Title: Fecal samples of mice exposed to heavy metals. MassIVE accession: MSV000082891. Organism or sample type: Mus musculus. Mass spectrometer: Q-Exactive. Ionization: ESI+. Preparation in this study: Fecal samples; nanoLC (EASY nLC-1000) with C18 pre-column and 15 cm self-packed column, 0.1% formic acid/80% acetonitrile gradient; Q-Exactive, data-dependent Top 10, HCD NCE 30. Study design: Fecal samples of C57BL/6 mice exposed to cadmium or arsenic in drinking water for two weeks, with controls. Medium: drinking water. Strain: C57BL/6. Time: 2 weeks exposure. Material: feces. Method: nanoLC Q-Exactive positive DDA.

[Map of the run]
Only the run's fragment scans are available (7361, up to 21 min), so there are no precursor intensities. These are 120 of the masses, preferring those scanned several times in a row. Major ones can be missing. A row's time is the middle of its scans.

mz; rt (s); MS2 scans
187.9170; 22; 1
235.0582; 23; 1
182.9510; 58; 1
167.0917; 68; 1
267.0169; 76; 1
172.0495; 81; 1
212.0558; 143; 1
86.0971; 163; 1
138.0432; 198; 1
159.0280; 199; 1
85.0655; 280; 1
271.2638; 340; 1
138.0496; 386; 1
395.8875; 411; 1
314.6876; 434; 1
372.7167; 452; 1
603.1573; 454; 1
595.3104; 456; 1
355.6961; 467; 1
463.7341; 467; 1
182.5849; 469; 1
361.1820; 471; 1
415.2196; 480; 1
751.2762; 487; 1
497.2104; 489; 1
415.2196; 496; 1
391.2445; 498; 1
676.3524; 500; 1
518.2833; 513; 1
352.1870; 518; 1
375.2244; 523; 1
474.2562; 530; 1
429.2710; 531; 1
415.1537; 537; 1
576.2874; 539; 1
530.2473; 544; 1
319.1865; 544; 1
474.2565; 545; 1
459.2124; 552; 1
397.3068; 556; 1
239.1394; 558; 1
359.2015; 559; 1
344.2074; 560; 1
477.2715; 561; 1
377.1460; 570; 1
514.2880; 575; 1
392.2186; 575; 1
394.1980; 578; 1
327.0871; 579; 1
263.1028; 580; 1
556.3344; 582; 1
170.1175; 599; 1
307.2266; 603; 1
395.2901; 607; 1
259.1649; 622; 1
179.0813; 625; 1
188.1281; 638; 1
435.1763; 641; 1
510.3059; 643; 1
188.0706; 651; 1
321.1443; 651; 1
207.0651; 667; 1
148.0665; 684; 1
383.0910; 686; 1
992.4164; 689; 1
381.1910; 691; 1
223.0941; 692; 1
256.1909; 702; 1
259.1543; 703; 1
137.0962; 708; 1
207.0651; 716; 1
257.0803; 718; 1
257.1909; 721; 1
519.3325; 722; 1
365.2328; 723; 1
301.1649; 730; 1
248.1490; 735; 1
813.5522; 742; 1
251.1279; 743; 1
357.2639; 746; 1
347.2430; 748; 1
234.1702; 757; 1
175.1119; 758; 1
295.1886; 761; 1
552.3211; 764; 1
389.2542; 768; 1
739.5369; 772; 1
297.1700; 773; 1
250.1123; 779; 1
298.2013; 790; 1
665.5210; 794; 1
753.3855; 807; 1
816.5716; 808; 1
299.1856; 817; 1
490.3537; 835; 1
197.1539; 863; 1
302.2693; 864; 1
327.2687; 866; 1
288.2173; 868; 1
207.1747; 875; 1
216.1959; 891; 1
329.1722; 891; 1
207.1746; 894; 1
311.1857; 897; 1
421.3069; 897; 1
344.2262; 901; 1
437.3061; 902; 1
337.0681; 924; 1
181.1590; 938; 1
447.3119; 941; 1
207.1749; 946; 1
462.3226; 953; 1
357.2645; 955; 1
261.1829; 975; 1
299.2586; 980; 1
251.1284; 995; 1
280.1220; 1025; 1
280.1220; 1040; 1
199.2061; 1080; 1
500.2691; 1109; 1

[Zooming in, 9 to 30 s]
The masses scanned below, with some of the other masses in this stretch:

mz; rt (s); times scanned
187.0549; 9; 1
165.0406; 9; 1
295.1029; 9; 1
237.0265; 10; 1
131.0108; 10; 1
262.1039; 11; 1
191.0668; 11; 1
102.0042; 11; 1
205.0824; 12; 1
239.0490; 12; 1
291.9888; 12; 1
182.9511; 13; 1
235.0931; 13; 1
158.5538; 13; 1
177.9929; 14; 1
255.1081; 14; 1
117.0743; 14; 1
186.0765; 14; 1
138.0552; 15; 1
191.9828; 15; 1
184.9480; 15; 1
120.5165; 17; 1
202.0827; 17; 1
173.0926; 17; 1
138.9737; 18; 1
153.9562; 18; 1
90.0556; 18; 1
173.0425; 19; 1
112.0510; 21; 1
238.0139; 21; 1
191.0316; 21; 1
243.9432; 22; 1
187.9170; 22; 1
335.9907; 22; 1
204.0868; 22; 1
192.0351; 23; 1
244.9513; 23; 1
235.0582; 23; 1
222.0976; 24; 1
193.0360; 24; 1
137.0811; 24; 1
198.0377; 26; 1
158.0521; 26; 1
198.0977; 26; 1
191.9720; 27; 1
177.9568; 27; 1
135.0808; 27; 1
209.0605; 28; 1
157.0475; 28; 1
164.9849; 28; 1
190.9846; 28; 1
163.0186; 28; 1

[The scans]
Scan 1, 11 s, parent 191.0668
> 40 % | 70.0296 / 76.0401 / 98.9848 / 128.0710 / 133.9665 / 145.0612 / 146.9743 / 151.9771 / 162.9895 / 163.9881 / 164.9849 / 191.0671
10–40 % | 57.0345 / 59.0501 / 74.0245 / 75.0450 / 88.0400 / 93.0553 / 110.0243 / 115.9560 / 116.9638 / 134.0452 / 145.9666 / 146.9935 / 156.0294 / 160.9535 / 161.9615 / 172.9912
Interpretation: Best ion formula, uncertain: C6H11N2O5+. Much of the strong signal is not assigned to this ion.

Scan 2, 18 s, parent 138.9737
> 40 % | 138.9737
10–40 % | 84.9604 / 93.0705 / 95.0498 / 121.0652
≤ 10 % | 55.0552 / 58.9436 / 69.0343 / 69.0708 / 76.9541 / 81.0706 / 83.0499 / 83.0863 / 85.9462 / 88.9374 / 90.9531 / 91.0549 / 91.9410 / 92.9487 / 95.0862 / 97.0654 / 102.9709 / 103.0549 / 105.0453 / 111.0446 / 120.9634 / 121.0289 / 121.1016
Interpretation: Losses from the precursor: H2O to 120.9634.

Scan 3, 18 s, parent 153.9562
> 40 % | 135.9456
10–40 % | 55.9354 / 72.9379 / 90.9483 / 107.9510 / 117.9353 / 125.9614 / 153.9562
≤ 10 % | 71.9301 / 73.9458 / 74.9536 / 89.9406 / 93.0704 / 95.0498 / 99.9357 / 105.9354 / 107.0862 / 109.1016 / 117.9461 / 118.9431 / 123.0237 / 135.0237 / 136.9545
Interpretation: Likely inorganic or metal-containing ion. Confidence 0.80.

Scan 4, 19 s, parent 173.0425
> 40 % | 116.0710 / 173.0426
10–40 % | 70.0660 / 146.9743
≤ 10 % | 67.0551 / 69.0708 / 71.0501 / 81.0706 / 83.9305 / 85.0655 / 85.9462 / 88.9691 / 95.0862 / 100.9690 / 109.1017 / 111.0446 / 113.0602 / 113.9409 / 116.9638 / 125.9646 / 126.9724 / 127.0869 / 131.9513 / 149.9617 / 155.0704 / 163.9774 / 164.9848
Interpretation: Unknown.

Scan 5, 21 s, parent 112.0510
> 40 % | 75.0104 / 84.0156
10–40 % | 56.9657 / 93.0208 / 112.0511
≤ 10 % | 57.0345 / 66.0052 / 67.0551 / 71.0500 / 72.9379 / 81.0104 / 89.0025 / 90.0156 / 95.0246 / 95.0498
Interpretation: Ion C4H6N3O+, likely [M+H]+ of C4H5N3O; structure open. Much of the strong signal is not assigned to this ion.

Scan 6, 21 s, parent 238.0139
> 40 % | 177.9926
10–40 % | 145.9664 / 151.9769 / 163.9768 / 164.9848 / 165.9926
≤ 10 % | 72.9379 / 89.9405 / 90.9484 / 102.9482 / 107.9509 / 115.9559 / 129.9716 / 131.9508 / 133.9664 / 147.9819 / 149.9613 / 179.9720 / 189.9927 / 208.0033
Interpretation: Likely inorganic or metal-containing ion. Confidence 0.80.

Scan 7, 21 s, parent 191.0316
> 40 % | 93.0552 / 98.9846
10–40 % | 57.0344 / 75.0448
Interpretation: Likely inorganic or metal-containing ion. This scan alone may not settle the call. Confidence 0.65.

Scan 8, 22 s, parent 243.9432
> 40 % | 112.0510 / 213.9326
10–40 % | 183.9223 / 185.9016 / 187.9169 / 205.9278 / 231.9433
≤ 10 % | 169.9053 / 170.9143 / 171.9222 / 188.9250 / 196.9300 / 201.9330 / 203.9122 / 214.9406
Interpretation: Likely inorganic or metal-containing ion. Confidence 0.80.

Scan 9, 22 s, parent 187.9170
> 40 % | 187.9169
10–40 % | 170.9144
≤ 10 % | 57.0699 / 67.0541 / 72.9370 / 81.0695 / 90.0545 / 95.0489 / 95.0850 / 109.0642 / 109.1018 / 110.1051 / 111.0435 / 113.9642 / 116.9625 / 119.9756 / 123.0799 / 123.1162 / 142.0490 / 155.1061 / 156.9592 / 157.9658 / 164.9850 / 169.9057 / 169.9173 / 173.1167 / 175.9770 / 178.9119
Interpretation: No confident match or formula.

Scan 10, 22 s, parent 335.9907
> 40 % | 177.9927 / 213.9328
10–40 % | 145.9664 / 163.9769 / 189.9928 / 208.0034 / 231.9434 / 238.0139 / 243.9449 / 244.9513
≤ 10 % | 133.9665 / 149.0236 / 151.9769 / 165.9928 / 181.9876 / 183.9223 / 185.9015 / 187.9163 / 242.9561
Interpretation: Likely inorganic or metal-containing ion. Confidence 0.80.

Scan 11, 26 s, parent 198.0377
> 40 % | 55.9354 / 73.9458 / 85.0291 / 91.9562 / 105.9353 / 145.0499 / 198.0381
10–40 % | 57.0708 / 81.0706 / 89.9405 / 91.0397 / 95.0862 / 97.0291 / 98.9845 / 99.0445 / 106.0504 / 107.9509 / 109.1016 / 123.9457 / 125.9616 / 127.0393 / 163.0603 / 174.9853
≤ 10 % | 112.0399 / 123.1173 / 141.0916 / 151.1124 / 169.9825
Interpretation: Best ion formula, uncertain: C6H9NNaO5+. This ion alone may not settle the call. Much of the strong signal is not assigned to this ion.

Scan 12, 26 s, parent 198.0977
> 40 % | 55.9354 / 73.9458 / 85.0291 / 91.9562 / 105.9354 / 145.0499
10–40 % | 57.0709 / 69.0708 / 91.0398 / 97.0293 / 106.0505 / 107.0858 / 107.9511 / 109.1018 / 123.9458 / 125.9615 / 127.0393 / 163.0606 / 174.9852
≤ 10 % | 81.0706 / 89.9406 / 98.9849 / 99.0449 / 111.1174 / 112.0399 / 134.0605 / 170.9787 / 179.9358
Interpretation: Ion C6H16NO6+, likely [M+NH4]+ of C6H12O6; structure open. Much of the strong signal is not assigned to this ion.

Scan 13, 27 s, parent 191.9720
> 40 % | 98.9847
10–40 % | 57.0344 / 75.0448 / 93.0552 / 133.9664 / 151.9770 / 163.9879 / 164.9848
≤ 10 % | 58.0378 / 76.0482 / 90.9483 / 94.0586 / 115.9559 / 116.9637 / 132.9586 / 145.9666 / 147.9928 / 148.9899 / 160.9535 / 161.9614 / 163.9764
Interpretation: Likely inorganic or metal-containing ion. Confidence 0.80.

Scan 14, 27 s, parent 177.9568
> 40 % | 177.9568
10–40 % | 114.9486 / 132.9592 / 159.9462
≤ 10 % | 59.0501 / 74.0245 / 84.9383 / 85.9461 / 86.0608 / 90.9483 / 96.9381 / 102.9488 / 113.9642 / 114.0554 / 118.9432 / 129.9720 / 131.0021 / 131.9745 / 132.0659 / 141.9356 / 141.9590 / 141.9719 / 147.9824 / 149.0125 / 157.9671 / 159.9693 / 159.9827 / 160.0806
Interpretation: Likely inorganic or metal-containing ion. Confidence 0.80.

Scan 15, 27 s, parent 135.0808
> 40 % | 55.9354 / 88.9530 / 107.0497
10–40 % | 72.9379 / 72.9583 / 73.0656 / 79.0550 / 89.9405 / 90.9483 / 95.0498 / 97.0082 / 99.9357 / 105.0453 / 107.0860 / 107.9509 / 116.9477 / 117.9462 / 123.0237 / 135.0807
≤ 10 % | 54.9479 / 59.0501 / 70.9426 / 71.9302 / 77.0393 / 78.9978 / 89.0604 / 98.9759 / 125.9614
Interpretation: Ion formula C9H11O+; adduct and structure open. This scan alone may not settle the call. Much of the strong signal is not assigned to this ion.

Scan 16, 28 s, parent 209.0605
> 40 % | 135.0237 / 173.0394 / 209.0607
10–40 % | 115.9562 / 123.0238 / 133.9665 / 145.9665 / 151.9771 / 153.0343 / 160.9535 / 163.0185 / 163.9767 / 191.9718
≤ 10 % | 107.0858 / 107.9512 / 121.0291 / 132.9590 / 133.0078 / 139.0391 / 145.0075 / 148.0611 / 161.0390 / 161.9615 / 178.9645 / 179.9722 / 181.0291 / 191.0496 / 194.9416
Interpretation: Losses from the precursor: 2 H2O to 173.0394, C2H6O to 163.0185.

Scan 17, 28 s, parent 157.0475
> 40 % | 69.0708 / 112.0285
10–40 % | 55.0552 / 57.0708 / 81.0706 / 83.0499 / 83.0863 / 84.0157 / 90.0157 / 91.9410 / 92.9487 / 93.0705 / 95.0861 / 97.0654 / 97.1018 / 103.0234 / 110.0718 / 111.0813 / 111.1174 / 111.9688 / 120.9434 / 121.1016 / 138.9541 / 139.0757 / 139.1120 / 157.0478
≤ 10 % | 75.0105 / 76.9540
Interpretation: Best ion formula, uncertain: C5H10NaO4+. This ion alone may not settle the call. Much of the strong signal is not assigned to this ion.

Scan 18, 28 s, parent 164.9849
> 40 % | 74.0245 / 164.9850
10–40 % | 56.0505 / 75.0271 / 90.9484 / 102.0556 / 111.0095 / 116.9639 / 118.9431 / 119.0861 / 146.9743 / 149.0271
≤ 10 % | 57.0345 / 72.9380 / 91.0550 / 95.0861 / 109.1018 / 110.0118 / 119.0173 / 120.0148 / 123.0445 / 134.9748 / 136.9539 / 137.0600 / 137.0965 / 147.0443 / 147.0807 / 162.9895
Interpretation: Losses from the precursor: H2O to 146.9743, C2H6O to 118.9431. Low-mass fragments fit 57.0345 C3H5O+.

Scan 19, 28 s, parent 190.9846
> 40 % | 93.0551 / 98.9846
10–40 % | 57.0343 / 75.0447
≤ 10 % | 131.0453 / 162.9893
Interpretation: Likely inorganic or metal-containing ion. This scan alone may not settle the call. Confidence 0.78.

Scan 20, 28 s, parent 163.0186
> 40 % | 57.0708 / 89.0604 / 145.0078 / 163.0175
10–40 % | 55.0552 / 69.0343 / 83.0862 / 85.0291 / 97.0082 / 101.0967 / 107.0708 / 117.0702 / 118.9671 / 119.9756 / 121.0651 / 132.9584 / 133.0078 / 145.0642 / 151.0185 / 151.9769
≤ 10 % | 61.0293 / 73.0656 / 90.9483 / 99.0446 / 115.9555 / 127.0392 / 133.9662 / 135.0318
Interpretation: Losses from the precursor: H2O to 145.0078, CH2O to 133.0078. Low-mass fragments fit 85.0291 C4H5O2+, 69.0343 C4H5O+, 61.0293 C2H5O2+, 55.0552 C4H7+.

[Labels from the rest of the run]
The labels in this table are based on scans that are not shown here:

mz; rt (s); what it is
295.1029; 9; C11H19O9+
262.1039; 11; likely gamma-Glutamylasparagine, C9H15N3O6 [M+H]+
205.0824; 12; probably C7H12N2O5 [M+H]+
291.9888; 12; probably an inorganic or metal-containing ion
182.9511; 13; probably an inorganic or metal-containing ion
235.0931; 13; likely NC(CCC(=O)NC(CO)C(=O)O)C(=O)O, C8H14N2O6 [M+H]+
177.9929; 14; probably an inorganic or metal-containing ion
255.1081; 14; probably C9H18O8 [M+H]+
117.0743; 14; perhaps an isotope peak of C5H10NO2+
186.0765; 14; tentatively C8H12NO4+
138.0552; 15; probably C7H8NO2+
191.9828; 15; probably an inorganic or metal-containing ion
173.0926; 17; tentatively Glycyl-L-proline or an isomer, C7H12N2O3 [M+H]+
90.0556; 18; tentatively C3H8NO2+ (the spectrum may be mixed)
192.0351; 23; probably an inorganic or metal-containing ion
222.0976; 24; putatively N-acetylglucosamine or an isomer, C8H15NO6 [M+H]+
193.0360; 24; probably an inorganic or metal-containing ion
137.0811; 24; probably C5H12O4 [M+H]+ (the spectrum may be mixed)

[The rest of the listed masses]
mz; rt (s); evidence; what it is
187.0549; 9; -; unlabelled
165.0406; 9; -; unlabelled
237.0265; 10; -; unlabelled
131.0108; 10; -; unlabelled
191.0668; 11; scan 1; tentatively C6H11N2O5+ (the spectrum may be mixed)
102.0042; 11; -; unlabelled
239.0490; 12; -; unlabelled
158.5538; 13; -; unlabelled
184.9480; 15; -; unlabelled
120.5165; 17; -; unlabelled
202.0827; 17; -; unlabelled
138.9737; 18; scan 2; unlabelled
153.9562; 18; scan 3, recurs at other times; probably an inorganic or metal-containing ion (perhaps background, or a peak's tail)
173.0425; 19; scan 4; unlabelled
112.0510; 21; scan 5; probably C4H5N3O [M+H]+ (the spectrum may be mixed)
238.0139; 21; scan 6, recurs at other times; probably an inorganic or metal-containing ion (perhaps background, or a peak's tail)
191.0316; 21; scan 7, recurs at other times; probably an inorganic or metal-containing ion (perhaps background, or a peak's tail)
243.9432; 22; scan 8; probably an inorganic or metal-containing ion
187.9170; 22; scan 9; unlabelled
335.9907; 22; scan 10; probably an inorganic or metal-containing ion
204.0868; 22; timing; probably [M+H-H2O]+ of the molecule that gives 222.0976 (putatively N-acetylglucosamine or an isomer)
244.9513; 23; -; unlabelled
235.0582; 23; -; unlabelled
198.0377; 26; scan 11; tentatively C6H9NNaO5+ (the spectrum may be mixed)
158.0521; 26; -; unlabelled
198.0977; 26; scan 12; probably C6H12O6 [M+NH4]+ (the spectrum may be mixed)
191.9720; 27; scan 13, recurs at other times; probably an inorganic or metal-containing ion (perhaps background, or a peak's tail)
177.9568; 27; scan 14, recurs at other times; probably an inorganic or metal-containing ion (perhaps background, or a peak's tail)
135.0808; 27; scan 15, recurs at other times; probably C9H11O+ (the spectrum may be mixed) (perhaps background, or a peak's tail)
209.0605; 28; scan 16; unlabelled
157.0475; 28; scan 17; tentatively C5H10NaO4+ (the spectrum may be mixed)
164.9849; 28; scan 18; unlabelled
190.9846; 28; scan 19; probably an inorganic or metal-containing ion
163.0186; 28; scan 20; unlabelled

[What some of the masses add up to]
- At 24 s, 2 masses probably come from one molecule, putatively N-acetylglucosamine or an isomer (C8H15NO6): 222.0976 [M+H]+ and 204.0868 [M+H-H2O]+.